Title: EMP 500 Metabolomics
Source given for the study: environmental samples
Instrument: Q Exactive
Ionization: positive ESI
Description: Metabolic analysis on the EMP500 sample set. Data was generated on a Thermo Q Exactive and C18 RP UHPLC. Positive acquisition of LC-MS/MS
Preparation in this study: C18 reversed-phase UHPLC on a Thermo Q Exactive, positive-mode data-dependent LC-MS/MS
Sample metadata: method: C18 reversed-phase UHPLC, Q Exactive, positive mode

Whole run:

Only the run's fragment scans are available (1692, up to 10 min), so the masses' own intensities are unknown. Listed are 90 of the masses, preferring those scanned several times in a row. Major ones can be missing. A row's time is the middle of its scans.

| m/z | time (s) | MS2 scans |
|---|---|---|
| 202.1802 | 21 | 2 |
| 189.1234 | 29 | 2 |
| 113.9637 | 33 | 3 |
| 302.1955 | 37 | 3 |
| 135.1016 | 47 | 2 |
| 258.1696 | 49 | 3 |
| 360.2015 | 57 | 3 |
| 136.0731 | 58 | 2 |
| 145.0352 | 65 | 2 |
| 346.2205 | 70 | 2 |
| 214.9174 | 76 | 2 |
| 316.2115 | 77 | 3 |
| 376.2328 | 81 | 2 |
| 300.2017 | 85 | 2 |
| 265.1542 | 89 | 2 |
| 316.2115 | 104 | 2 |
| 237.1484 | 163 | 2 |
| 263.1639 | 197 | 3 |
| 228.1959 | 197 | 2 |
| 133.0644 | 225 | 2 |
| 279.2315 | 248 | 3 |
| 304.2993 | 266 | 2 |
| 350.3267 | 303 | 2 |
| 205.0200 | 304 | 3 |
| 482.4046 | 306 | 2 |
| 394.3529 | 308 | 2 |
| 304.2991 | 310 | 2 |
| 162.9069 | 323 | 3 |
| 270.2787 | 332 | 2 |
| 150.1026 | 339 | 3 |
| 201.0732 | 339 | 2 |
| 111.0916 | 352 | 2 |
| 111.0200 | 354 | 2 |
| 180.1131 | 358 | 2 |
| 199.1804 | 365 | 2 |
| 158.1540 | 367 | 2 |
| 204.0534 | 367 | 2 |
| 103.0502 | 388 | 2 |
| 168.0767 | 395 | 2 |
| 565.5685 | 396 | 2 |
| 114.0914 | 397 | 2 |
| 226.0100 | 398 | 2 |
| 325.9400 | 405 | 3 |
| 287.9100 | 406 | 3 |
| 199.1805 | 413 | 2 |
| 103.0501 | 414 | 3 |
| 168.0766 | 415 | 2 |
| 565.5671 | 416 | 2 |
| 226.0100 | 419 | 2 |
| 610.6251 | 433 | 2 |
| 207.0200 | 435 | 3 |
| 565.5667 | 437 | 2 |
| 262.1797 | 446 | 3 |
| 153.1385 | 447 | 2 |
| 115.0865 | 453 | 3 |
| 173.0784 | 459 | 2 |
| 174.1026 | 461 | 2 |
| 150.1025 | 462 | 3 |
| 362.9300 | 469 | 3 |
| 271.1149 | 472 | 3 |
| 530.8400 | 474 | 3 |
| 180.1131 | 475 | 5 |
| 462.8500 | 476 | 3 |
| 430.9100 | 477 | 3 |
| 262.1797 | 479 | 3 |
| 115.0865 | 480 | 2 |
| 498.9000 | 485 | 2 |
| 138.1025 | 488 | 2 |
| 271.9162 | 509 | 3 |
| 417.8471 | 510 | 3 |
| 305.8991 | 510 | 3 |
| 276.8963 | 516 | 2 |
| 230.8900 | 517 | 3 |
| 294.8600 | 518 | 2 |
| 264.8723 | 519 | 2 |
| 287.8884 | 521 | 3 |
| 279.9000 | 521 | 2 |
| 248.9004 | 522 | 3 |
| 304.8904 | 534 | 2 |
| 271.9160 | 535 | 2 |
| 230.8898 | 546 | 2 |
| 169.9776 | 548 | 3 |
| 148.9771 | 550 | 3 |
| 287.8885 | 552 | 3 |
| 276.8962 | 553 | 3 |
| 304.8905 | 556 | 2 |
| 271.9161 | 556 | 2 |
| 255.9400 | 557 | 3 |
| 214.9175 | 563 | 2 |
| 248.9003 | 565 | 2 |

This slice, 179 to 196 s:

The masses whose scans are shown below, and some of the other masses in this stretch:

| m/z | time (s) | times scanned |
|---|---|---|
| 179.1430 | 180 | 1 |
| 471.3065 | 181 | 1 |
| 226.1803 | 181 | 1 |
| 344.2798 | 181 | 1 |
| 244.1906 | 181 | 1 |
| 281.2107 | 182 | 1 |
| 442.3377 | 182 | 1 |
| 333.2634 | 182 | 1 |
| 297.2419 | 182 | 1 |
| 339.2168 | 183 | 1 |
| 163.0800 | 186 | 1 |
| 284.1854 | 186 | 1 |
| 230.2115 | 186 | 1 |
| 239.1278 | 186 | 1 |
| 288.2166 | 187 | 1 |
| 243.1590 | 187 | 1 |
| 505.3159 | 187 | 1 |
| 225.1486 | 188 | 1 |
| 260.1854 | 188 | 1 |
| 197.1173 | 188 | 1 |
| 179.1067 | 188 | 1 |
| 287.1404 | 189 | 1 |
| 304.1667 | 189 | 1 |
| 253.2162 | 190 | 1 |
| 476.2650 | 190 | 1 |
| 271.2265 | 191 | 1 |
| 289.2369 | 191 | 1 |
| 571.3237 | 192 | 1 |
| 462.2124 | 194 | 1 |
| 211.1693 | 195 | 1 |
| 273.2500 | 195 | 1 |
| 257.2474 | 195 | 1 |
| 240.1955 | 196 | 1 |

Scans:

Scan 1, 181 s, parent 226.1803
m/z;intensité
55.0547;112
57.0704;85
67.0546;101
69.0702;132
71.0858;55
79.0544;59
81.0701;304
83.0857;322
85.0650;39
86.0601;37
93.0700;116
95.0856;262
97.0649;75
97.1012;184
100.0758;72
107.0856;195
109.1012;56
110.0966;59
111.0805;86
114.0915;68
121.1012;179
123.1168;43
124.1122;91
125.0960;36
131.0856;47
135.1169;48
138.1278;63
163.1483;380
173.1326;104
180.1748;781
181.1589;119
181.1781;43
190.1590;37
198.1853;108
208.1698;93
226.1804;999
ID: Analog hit: FA 13:1;O2 | [M+H-H2O]+ | delta -0.9840 | +HN -O. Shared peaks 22, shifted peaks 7. Ion formula C13H24NO2+. Probably O replaced by NH (such as acid to amide); the site is not known. The formula is firmer than the structure.
Peak formulas, by exact mass:
- m/z 55.0547 C4H7+ loss of C9H17NO2
- m/z 57.0704 C4H9+ loss of C9H15NO2
- m/z 67.0546 C5H7+ loss of C8H17NO2
- m/z 69.0702 C5H9+ loss of C8H15NO2
- m/z 71.0858 C5H11+ loss of C8H13NO2
- m/z 79.0544 C6H7+ loss of C7H17NO2
- m/z 81.0701 C6H9+ loss of C7H15NO2
- m/z 83.0857 C6H11+ loss of C7H13NO2
- m/z 85.0650 C5H9O+ loss of C8H15NO
- m/z 93.0700 C7H9+ loss of C6H15NO2
- m/z 95.0856 C7H11+ loss of C6H13NO2
- m/z 97.0649 C6H9O+ loss of C7H15NO
- m/z 97.1012 C7H13+ loss of C6H11NO2
- m/z 100.0758 C5H10NO+ loss of C8H14O
- m/z 107.0856 C8H11+ loss of C5H13NO2
- m/z 109.1012 C8H13+ loss of C5H11NO2
- m/z 110.0966 C7H12N+ loss of C6H12O2
- m/z 111.0805 C7H11O+ loss of C6H13NO
- m/z 114.0915 C6H12NO+ loss of C7H12O
- m/z 121.1012 C9H13+ loss of C4H11NO2
- m/z 123.1168 C9H15+ loss of C4H9NO2
- m/z 124.1122 C8H14N+ loss of C5H10O2
- m/z 125.0960 C8H13O+ loss of C5H11NO
- m/z 135.1169 C10H15+ loss of C3H9NO2
- m/z 138.1278 C9H16N+ loss of C4H8O2
- m/z 163.1483 C12H19+ loss of CH5NO2
- m/z 180.1748 C12H22N+ loss of CH2O2
- m/z 181.1589 C12H21O+ loss of CH3NO
- m/z 226.1804 precursor

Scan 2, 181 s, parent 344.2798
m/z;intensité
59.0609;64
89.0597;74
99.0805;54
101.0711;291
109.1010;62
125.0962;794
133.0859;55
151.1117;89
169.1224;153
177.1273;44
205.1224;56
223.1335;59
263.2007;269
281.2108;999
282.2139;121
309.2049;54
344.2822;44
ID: C19H38NO4+; most likely C19H34O4 as [M+NH4]+. No structure assigned.
Peak formulas, by exact mass:
- m/z 99.0805 C6H11O+
- m/z 109.1010 C8H13+
- m/z 125.0962 C8H13O+
- m/z 151.1117 C10H15O+
- m/z 169.1224 C10H17O2+ loss of C9H21NO2
- m/z 177.1273 C12H17O+
- m/z 263.2007 C17H27O2+
- m/z 281.2108 C17H29O3+
- m/z 344.2822 precursor

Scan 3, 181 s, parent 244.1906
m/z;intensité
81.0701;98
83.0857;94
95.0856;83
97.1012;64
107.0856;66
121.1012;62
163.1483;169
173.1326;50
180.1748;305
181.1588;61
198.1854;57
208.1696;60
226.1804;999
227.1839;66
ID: C13H26NO3+; most likely C13H25NO3 as [M+H]+. No structure assigned. Likely class: Fatty Acyls.
Ranked candidates for C13H25NO3 [M+H]+:
- 21% 13-amino-13-oxotridecanoic acid, NC(=O)CCCCCCCCCCCC(=O)O (in silico)
- 79% other
Peak formulas, by exact mass:
- m/z 81.0701 C6H9+ loss of C7H17NO3
- m/z 83.0857 C6H11+ loss of C7H15NO3
- m/z 95.0856 C7H11+ loss of C6H15NO3
- m/z 97.1012 C7H13+ loss of C6H13NO3
- m/z 107.0856 C8H11+
- m/z 121.1012 C9H13+
- m/z 163.1483 C12H19+
- m/z 173.1326 C13H17+
- m/z 180.1748 C12H22N+ loss of CH2O2 + H2O
- m/z 181.1588 C12H21O+ loss of CH5NO2
- m/z 198.1854 C12H24NO+ loss of CH2O2
- m/z 208.1696 C13H22NO+ loss of 2 H2O
- m/z 226.1804 C13H24NO2+ loss of H2O

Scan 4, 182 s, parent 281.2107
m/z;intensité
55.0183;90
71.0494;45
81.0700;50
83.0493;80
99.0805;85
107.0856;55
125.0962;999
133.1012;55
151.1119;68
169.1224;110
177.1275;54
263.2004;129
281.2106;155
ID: Ion formula C17H29O3+; adduct and structure open.
Peak formulas, by exact mass:
- m/z 55.0183 C3H3O+
- m/z 71.0494 C4H7O+
- m/z 81.0700 C6H9+
- m/z 83.0493 C5H7O+ loss of C12H22O2
- m/z 99.0805 C6H11O+ loss of C11H18O2
- m/z 107.0856 C8H11+ loss of C9H18O3
- m/z 125.0962 C8H13O+ loss of C9H16O2
- m/z 133.1012 C10H13+ loss of C7H16O3
- m/z 151.1119 C10H15O+ loss of C7H14O2
- m/z 169.1224 C10H17O2+ loss of C7H12O
- m/z 177.1275 C12H17O+ loss of C5H12O2
- m/z 263.2004 C17H27O2+ loss of H2O
- m/z 281.2106 precursor

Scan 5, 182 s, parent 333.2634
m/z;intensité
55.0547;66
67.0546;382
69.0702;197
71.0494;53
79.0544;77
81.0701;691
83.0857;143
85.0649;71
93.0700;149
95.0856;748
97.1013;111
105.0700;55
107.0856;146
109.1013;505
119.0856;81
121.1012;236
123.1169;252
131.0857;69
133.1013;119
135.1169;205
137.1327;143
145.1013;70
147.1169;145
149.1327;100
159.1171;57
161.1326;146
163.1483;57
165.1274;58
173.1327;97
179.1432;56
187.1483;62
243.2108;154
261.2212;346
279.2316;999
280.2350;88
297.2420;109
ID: Level 3: related to the [M+H]+ ion of 13,14-dihydro Prostaglandin F1-alpha, CCCCCC(O)CCC1C(O)CC(O)C1CCCCCCC(=O)O, with -C2H2 (-26.0157 Da). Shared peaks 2, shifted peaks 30. Formula C18H36O5, [M+H]+. Suggests C2H2 fewer. The scaffold is a hypothesis.
Peak formulas, by exact mass:
- m/z 55.0547 C4H7+
- m/z 67.0546 C5H7+
- m/z 69.0702 C5H9+
- m/z 79.0544 C6H7+
- m/z 81.0701 C6H9+
- m/z 83.0857 C6H11+
- m/z 93.0700 C7H9+
- m/z 95.0856 C7H11+
- m/z 97.1013 C7H13+
- m/z 105.0700 C8H9+
- m/z 107.0856 C8H11+
- m/z 109.1013 C8H13+
- m/z 119.0856 C9H11+
- m/z 121.1012 C9H13+
- m/z 123.1169 C9H15+
- m/z 131.0857 C10H11+
- m/z 133.1013 C10H13+
- m/z 135.1169 C10H15+
- m/z 137.1327 C10H17+
- m/z 145.1013 C11H13+
- m/z 147.1169 C11H15+
- m/z 149.1327 C11H17+
- m/z 159.1171 C12H15+
- m/z 161.1326 C12H17+
- m/z 163.1483 C12H19+
- m/z 173.1327 C13H17+
- m/z 243.2108 C18H27+
- m/z 261.2212 C18H29O+
- m/z 279.2316 C18H31O2+ loss of 3 H2O
- m/z 297.2420 C18H33O3+ loss of 2 H2O

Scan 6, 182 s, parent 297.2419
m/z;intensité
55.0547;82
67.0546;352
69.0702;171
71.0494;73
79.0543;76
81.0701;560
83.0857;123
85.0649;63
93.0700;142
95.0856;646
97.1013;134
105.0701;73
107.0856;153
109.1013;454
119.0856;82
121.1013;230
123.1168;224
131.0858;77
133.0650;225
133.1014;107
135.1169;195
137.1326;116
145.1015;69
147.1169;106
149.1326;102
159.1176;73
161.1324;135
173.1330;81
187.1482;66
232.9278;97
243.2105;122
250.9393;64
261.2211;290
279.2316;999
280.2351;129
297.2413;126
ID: Elutes with scan 5, and together they fit one molecule, C18H36O5, as [M+H]+ there and [M+H-2H2O]+ here. So this ion is probably C18H33O3+.
Peak formulas, by exact mass:
- m/z 55.0547 C4H7+
- m/z 67.0546 C5H7+
- m/z 69.0702 C5H9+
- m/z 71.0494 C4H7O+
- m/z 79.0543 C6H7+
- m/z 81.0701 C6H9+
- m/z 83.0857 C6H11+
- m/z 85.0649 C5H9O+
- m/z 93.0700 C7H9+
- m/z 95.0856 C7H11+
- m/z 97.1013 C7H13+
- m/z 105.0701 C8H9+
- m/z 107.0856 C8H11+ loss of C10H22O3
- m/z 109.1013 C8H13+ loss of C10H20O3
- m/z 119.0856 C9H11+
- m/z 121.1013 C9H13+ loss of C9H20O3
- m/z 123.1168 C9H15+ loss of C9H18O3
- m/z 131.0858 C10H11+
- m/z 133.0650 C9H9O+
- m/z 133.1014 C10H13+
- m/z 135.1169 C10H15+ loss of C8H18O3
- m/z 137.1326 C10H17+ loss of C8H16O3
- m/z 145.1015 C11H13+
- m/z 147.1169 C11H15+
- m/z 149.1326 C11H17+ loss of C7H16O3
- m/z 159.1176 C12H15+
- m/z 161.1324 C12H17+
- m/z 243.2105 C18H27+ loss of 3 H2O
- m/z 261.2211 C18H29O+ loss of 2 H2O
- m/z 279.2316 C18H31O2+ loss of H2O
- m/z 297.2413 precursor

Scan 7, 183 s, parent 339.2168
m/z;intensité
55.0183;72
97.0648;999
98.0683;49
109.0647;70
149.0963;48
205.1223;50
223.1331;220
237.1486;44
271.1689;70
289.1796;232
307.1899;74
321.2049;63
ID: Ion formula C19H31O5+; adduct and structure open.
Peak formulas, by exact mass:
- m/z 55.0183 C3H3O+
- m/z 97.0648 C6H9O+
- m/z 109.0647 C7H9O+
- m/z 149.0963 C10H13O+ loss of C9H18O4
- m/z 205.1223 C13H17O2+ loss of C6H14O3
- m/z 223.1331 C13H19O3+ loss of C6H12O2
- m/z 237.1486 C14H21O3+ loss of C5H10O2
- m/z 271.1689 C18H23O2+
- m/z 289.1796 C18H25O3+
- m/z 307.1899 C18H27O4+ loss of CH4O

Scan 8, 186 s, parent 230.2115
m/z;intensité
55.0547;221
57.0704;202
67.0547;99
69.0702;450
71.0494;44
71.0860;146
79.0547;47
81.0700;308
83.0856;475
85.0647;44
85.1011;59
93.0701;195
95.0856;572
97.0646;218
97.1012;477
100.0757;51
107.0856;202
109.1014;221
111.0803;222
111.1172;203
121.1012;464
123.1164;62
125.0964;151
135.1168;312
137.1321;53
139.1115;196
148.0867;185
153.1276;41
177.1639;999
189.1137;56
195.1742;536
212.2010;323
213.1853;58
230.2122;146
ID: Ion formula C13H28NO2+; adduct and structure open. Likely class: Fatty Acyls.
Peak formulas, by exact mass:
- m/z 55.0547 C4H7+ loss of C9H21NO2
- m/z 57.0704 C4H9+ loss of C9H19NO2
- m/z 67.0547 C5H7+
- m/z 69.0702 C5H9+ loss of C8H19NO2
- m/z 71.0494 C4H7O+ loss of C9H21NO
- m/z 71.0860 C5H11+ loss of C8H17NO2
- m/z 79.0547 C6H7+
- m/z 81.0700 C6H9+
- m/z 83.0856 C6H11+ loss of C7H17NO2
- m/z 85.0647 C5H9O+ loss of C8H19NO
- m/z 85.1011 C6H13+ loss of C7H15NO2
- m/z 93.0701 C7H9+
- m/z 95.0856 C7H11+
- m/z 97.0646 C6H9O+
- m/z 97.1012 C7H13+ loss of C6H15NO2
- m/z 100.0757 C5H10NO+ loss of C8H18O
- m/z 107.0856 C8H11+
- m/z 109.1014 C8H13+
- m/z 111.0803 C7H11O+
- m/z 111.1172 C8H15+ loss of C5H13NO2
- m/z 121.1012 C9H13+
- m/z 123.1164 C9H15+
- m/z 125.0964 C8H13O+
- m/z 135.1168 C10H15+
- m/z 137.1321 C10H17+
- m/z 153.1276 C10H17O+
- m/z 177.1639 C13H21+ loss of 2 H2O + NH3
- m/z 195.1742 C13H23O+ loss of H2O + NH3
- m/z 212.2010 C13H26NO+ loss of H2O
- m/z 213.1853 C13H25O2+ loss of NH3
- m/z 230.2122 precursor

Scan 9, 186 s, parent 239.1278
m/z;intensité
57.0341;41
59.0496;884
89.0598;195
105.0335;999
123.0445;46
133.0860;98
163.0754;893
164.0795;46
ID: C13H19O4+; most likely C13H18O4 as [M+H]+. No structure assigned.
Ranked candidates for C13H18O4 [M+H]+:
- 14% 2-[2-(2-methoxyethoxy)ethoxy]-1-phenylethanone, COCCOCCOCC(=O)c1ccccc1
- 9% 1-(2-hydroxypropoxy)propan-2-yl benzoate, CC(O)COCC(C)OC(=O)c1ccccc1
- 77% other
Peak formulas, by exact mass:
- m/z 57.0341 C3H5O+ loss of C10H14O3
- m/z 59.0496 C3H7O+ loss of C10H12O3
- m/z 89.0598 C4H9O2+ loss of C9H10O2
- m/z 105.0335 C7H5O+ loss of C6H14O3
- m/z 123.0445 C7H7O2+ loss of C6H12O2
- m/z 133.0860 C6H13O3+ loss of C7H6O
- m/z 163.0754 C10H11O2+ loss of C3H8O2

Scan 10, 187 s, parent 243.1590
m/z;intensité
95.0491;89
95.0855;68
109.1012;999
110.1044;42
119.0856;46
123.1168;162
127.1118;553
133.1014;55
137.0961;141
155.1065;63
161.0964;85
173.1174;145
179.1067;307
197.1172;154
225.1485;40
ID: C13H23O4+; most likely C13H22O4 as [M+H]+. No structure assigned.
Ranked candidates for C13H22O4 [M+H]+:
- 5% CCOC(=O)CC12OC(CCC1C)C(C)(C)O2
- 3% ethyl 3-methyl-2-(6-oxoheptyl)oxirane-2-carboxylate, CCOC(=O)C1(CCCCCC(C)=O)OC1C
- 92% other
Peak formulas, by exact mass:
- m/z 95.0491 C6H7O+ loss of C7H16O3
- m/z 95.0855 C7H11+ loss of C6H12O4
- m/z 109.1012 C8H13+ loss of C5H10O4
- m/z 119.0856 C9H11+
- m/z 123.1168 C9H15+ loss of C4H8O4
- m/z 127.1118 C8H15O+ loss of C5H8O3
- m/z 133.1014 C10H13+
- m/z 137.0961 C9H13O+ loss of C4H10O3
- m/z 155.1065 C9H15O2+ loss of C4H8O2
- m/z 161.0964 C11H13O+
- m/z 173.1174 C9H17O3+ loss of C4H6O
- m/z 179.1067 C11H15O2+
- m/z 197.1172 C11H17O3+ loss of C2H6O
- m/z 225.1485 C13H21O3+ loss of H2O

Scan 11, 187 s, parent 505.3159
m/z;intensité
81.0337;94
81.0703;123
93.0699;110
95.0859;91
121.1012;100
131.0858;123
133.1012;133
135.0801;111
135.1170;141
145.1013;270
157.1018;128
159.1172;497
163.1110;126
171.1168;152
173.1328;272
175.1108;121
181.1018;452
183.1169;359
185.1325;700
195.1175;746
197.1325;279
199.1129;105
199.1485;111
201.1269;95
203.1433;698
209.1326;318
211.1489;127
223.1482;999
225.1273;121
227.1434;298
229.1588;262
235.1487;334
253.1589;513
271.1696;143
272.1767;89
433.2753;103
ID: Ion formula C29H45O7+; adduct and structure open.
Peak formulas, by exact mass:
- m/z 81.0337 C5H5O+
- m/z 81.0703 C6H9+
- m/z 93.0699 C7H9+
- m/z 95.0859 C7H11+
- m/z 121.1012 C9H13+
- m/z 131.0858 C10H11+
- m/z 133.1012 C10H13+
- m/z 135.0801 C9H11O+
- m/z 135.1170 C10H15+
- m/z 145.1013 C11H13+
- m/z 157.1018 C12H13+
- m/z 159.1172 C12H15+
- m/z 163.1110 C11H15O+
- m/z 171.1168 C13H15+
- m/z 173.1328 C13H17+
- m/z 181.1018 C14H13+
- m/z 183.1169 C14H15+
- m/z 185.1325 C14H17+
- m/z 195.1175 C15H15+
- m/z 197.1325 C15H17+
- m/z 199.1129 C14H15O+
- m/z 199.1485 C15H19+
- m/z 201.1269 C14H17O+
- m/z 203.1433 C14H19O+
- m/z 209.1326 C16H17+
- m/z 211.1489 C16H19+
- m/z 223.1482 C17H19+
- m/z 225.1273 C16H17O+
- m/z 227.1434 C16H19O+
- m/z 229.1588 C16H21O+
- m/z 235.1487 C18H19+
- m/z 253.1589 C18H21O+
- m/z 271.1696 C18H23O2+
- m/z 433.2753 C29H37O3+

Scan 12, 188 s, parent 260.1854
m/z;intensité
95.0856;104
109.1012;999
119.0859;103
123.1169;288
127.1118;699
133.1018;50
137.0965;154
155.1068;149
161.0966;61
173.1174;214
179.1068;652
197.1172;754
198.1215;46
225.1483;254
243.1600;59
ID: Elutes with scan 10, and the two masses fit one molecule, C13H22O4, as [M+H]+ there and [M+NH4]+ here. So this ion is probably C13H26NO4+.
Peak formulas, by exact mass:
- m/z 95.0856 C7H11+ loss of C6H15NO4
- m/z 109.1012 C8H13+ loss of C5H13NO4
- m/z 119.0859 C9H11+
- m/z 123.1169 C9H15+ loss of C4H11NO4
- m/z 127.1118 C8H15O+ loss of C5H11NO3
- m/z 133.1018 C10H13+
- m/z 137.0965 C9H13O+
- m/z 155.1068 C9H15O2+ loss of C4H11NO2
- m/z 161.0966 C11H13O+
- m/z 173.1174 C9H17O3+ loss of C4H9NO
- m/z 179.1068 C11H15O2+
- m/z 197.1172 C11H17O3+
- m/z 225.1483 C13H21O3+ loss of H2O + NH3
- m/z 243.1600 C13H23O4+ loss of NH3

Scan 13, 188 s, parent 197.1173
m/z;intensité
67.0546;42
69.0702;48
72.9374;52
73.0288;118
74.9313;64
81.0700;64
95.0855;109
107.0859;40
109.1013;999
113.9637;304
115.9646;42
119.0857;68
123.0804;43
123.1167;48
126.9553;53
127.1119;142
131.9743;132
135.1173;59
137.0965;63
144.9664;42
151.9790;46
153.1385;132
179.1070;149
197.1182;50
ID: Ion formula C11H17O3+; adduct and structure open.
Peak formulas, by exact mass:
- m/z 67.0546 C5H7+ loss of C6H10O3
- m/z 69.0702 C5H9+ loss of C6H8O3
- m/z 73.0288 C3H5O2+ loss of C8H12O
- m/z 81.0700 C6H9+ loss of C5H8O3
- m/z 95.0855 C7H11+ loss of C4H6O3
- m/z 107.0859 C8H11+ loss of C3H6O3
- m/z 109.1013 C8H13+ loss of C3H4O3
- m/z 119.0857 C9H11+ loss of C2H6O3
- m/z 123.0804 C8H11O+ loss of C3H6O2
- m/z 123.1167 C9H15+ loss of C2H2O3
- m/z 127.1119 C8H15O+ loss of C3H2O2
- m/z 135.1173 C10H15+ loss of CH2O3
- m/z 137.0965 C9H13O+ loss of C2H4O2
- m/z 179.1070 C11H15O2+ loss of H2O
- m/z 197.1182 precursor

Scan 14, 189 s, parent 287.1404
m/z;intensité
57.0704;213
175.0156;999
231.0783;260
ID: C14H24O4P+; most likely C14H23O4P as [M+H]+. No structure assigned.
Peak formulas, by exact mass:
- m/z 57.0704 C4H9+
- m/z 175.0156 C6H8O4P+ loss of C8H16
- m/z 231.0783 C10H16O4P+ loss of C4H8

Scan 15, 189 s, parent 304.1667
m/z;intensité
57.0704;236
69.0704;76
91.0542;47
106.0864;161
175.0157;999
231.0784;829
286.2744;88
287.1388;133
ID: Appears at about the same time as scan 14, and the two masses fit one molecule, C14H23O4P, as [M+H]+ there and [M+NH4]+ here. That would make the ion C14H27NO4P+.
Ranked candidates for C14H23O4P [M+NH4]+:
- 10% dibutyl phenyl phosphate, CCCCOP(=O)(OCCCC)Oc1ccccc1
- 9% (2,4-ditert-butylphenyl) dihydrogen phosphate, CC(C)(C)c1ccc(OP(=O)(O)O)c(C(C)(C)C)c1
- 5% (3,5-ditert-butylphenyl) dihydrogen phosphate, CC(C)(C)c1cc(OP(=O)(O)O)cc(C(C)(C)C)c1
- 76% other
Peak formulas, by exact mass:
- m/z 57.0704 C4H9+
- m/z 69.0704 C5H9+
- m/z 91.0542 C7H7+
- m/z 175.0157 C6H8O4P+ loss of C8H19N
- m/z 231.0784 C10H16O4P+ loss of C4H11N

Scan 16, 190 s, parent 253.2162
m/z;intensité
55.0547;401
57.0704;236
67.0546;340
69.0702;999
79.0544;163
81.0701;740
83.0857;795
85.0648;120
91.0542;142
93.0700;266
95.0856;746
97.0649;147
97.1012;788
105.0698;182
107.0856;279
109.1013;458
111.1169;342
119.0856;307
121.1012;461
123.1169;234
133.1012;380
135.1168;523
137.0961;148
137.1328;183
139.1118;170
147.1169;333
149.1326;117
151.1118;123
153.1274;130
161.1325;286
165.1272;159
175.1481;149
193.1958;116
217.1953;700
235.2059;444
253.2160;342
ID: Ion formula C16H29O2+; adduct and structure open. Likely class: Fatty Acyls.
Peak formulas, by exact mass:
- m/z 55.0547 C4H7+ loss of C12H22O2
- m/z 57.0704 C4H9+ loss of C12H20O2
- m/z 67.0546 C5H7+ loss of C11H22O2
- m/z 69.0702 C5H9+ loss of C11H20O2
- m/z 79.0544 C6H7+ loss of C10H22O2
- m/z 81.0701 C6H9+ loss of C10H20O2
- m/z 83.0857 C6H11+ loss of C10H18O2
- m/z 85.0648 C5H9O+ loss of C11H20O
- m/z 91.0542 C7H7+
- m/z 93.0700 C7H9+ loss of C9H20O2
- m/z 95.0856 C7H11+ loss of C9H18O2
- m/z 97.0649 C6H9O+ loss of C10H20O
- m/z 97.1012 C7H13+ loss of C9H16O2
- m/z 105.0698 C8H9+
- m/z 107.0856 C8H11+ loss of C8H18O2
- m/z 109.1013 C8H13+ loss of C8H16O2
- m/z 111.1169 C8H15+ loss of C8H14O2
- m/z 119.0856 C9H11+
- m/z 121.1012 C9H13+ loss of C7H16O2
- m/z 123.1169 C9H15+ loss of C7H14O2
- m/z 133.1012 C10H13+
- m/z 135.1168 C10H15+ loss of C6H14O2
- m/z 137.0961 C9H13O+ loss of C7H16O
- m/z 137.1328 C10H17+ loss of C6H12O2
- m/z 139.1118 C9H15O+ loss of C7H14O
- m/z 149.1326 C11H17+ loss of C5H12O2
- m/z 151.1118 C10H15O+ loss of C6H14O
- m/z 153.1274 C10H17O+ loss of C6H12O
- m/z 165.1272 C11H17O+ loss of C5H12O
- m/z 175.1481 C13H19+
- m/z 193.1958 C14H25+ loss of C2H4O2
- m/z 217.1953 C16H25+ loss of 2 H2O
- m/z 235.2059 C16H27O+ loss of H2O
- m/z 253.2160 precursor

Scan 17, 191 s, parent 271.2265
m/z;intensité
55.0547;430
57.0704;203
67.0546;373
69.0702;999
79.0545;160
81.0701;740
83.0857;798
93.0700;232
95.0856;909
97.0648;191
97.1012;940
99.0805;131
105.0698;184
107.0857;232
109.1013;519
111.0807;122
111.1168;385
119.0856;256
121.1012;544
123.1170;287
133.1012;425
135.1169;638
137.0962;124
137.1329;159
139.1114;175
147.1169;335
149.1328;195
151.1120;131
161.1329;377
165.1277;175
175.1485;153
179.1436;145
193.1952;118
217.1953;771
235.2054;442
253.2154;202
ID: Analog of 16-hydroxypalmitic acid (O=C(O)CCCCCCCCCCCCCCCO); mass difference -2.0157, -H2. (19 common, 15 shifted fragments) So [M+H]+ of C16H30O3. Probably two fewer hydrogens (one more ring or double bond); the site is not known. The link is tentative.
Peak formulas, by exact mass:
- m/z 55.0547 C4H7+
- m/z 57.0704 C4H9+
- m/z 67.0546 C5H7+
- m/z 69.0702 C5H9+
- m/z 79.0545 C6H7+
- m/z 81.0701 C6H9+ loss of C10H22O3
- m/z 83.0857 C6H11+ loss of C10H20O3
- m/z 93.0700 C7H9+
- m/z 95.0856 C7H11+ loss of C9H20O3
- m/z 97.0648 C6H9O+ loss of C10H22O2
- m/z 97.1012 C7H13+ loss of C9H18O3
- m/z 99.0805 C6H11O+ loss of C10H20O2
- m/z 105.0698 C8H9+
- m/z 107.0857 C8H11+
- m/z 109.1013 C8H13+ loss of C8H18O3
- m/z 111.0807 C7H11O+ loss of C9H20O2
- m/z 111.1168 C8H15+ loss of C8H16O3
- m/z 119.0856 C9H11+
- m/z 121.1012 C9H13+
- m/z 123.1170 C9H15+ loss of C7H16O3
- m/z 133.1012 C10H13+
- m/z 135.1169 C10H15+
- m/z 137.0962 C9H13O+
- m/z 137.1329 C10H17+ loss of C6H14O3
- m/z 139.1114 C9H15O+ loss of C7H16O2
- m/z 147.1169 C11H15+
- m/z 149.1328 C11H17+
- m/z 175.1485 C13H19+
- m/z 193.1952 C14H25+ loss of C2H6O3
- m/z 217.1953 C16H25+ loss of 3 H2O
- m/z 235.2054 C16H27O+ loss of 2 H2O
- m/z 253.2154 C16H29O2+ loss of H2O

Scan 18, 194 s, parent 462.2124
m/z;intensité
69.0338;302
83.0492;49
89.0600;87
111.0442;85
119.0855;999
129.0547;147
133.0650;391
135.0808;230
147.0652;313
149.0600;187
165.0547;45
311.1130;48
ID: C24H32NO8+; most likely C24H28O8 as [M+NH4]+. No structure assigned.
Peak formulas, by exact mass:
- m/z 69.0338 C4H5O+
- m/z 83.0492 C5H7O+
- m/z 89.0600 C4H9O2+
- m/z 111.0442 C6H7O2+
- m/z 119.0855 C9H11+
- m/z 129.0547 C6H9O3+
- m/z 133.0650 C9H9O+
- m/z 135.0808 C9H11O+
- m/z 147.0652 C6H11O4+
- m/z 149.0600 C9H9O2+
- m/z 165.0547 C9H9O3+
- m/z 311.1130 C15H19O7+ loss of C9H13NO

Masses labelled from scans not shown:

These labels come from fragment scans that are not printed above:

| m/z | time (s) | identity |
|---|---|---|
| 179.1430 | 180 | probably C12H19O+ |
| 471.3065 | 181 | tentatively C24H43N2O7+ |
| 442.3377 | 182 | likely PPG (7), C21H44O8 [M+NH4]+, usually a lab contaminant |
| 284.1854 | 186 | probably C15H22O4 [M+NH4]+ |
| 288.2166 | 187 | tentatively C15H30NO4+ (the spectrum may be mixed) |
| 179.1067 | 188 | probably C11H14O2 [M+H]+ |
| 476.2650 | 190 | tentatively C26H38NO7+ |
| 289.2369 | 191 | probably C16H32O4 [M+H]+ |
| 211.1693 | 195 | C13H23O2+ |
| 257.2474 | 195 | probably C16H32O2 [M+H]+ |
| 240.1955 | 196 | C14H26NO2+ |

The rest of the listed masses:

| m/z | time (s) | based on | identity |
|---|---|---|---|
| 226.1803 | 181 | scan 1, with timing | probably [M+H-H2O]+ of the molecule that gives 244.1906 (C13H25NO3) |
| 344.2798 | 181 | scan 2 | probably C19H34O4 [M+NH4]+ |
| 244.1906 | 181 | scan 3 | probably C13H25NO3 [M+H]+ |
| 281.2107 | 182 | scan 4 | C17H29O3+ |
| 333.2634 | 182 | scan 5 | probably C18H36O5 [M+H]+ |
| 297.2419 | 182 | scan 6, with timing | probably [M+H-2H2O]+ of the molecule that gives 333.2634 (C18H36O5) |
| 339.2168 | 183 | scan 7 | C19H31O5+ |
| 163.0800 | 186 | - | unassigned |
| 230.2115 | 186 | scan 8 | C13H28NO2+ |
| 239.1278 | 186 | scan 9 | probably C13H18O4 [M+H]+ |
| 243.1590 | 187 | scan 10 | probably C13H22O4 [M+H]+ |
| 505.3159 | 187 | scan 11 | C29H45O7+ |
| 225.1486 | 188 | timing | probably [M+H-H2O]+ of the molecule that gives 243.1590 (C13H22O4) |
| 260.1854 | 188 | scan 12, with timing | probably [M+NH4]+ of the molecule that gives 243.1590 (C13H22O4) |
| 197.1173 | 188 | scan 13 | C11H17O3+ |
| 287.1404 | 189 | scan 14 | probably C14H23O4P [M+H]+ |
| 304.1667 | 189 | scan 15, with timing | probably [M+NH4]+ of the molecule that gives 287.1404 (C14H23O4P) |
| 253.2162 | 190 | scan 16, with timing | probably [M+H-2H2O]+ of the molecule that gives 289.2369 (C16H32O4) |
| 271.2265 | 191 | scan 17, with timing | probably [M+H-H2O]+ of the molecule that gives 289.2369 (C16H32O4) |
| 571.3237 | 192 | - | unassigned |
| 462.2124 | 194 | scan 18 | probably C24H28O8 [M+NH4]+ |
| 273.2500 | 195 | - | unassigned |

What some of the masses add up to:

- At 181 s, 2 masses probably come from one molecule, C13H25NO3: 244.1906 [M+H]+ and 226.1803 [M+H-H2O]+.
- At 182 s, 2 masses probably come from one molecule, C18H36O5: 333.2634 [M+H]+ and 297.2419 [M+H-2H2O]+.
- At 187 s, 3 masses probably come from one molecule, C13H22O4: 243.1590 [M+H]+, 260.1854 [M+NH4]+ and 225.1486 [M+H-H2O]+.
- At 189 s, 2 masses probably come from one molecule, C14H23O4P: 287.1404 [M+H]+ and 304.1667 [M+NH4]+.
- At 191 s, 3 masses probably come from one molecule, C16H32O4: 289.2369 [M+H]+, 271.2265 [M+H-H2O]+ and 253.2162 [M+H-2H2O]+.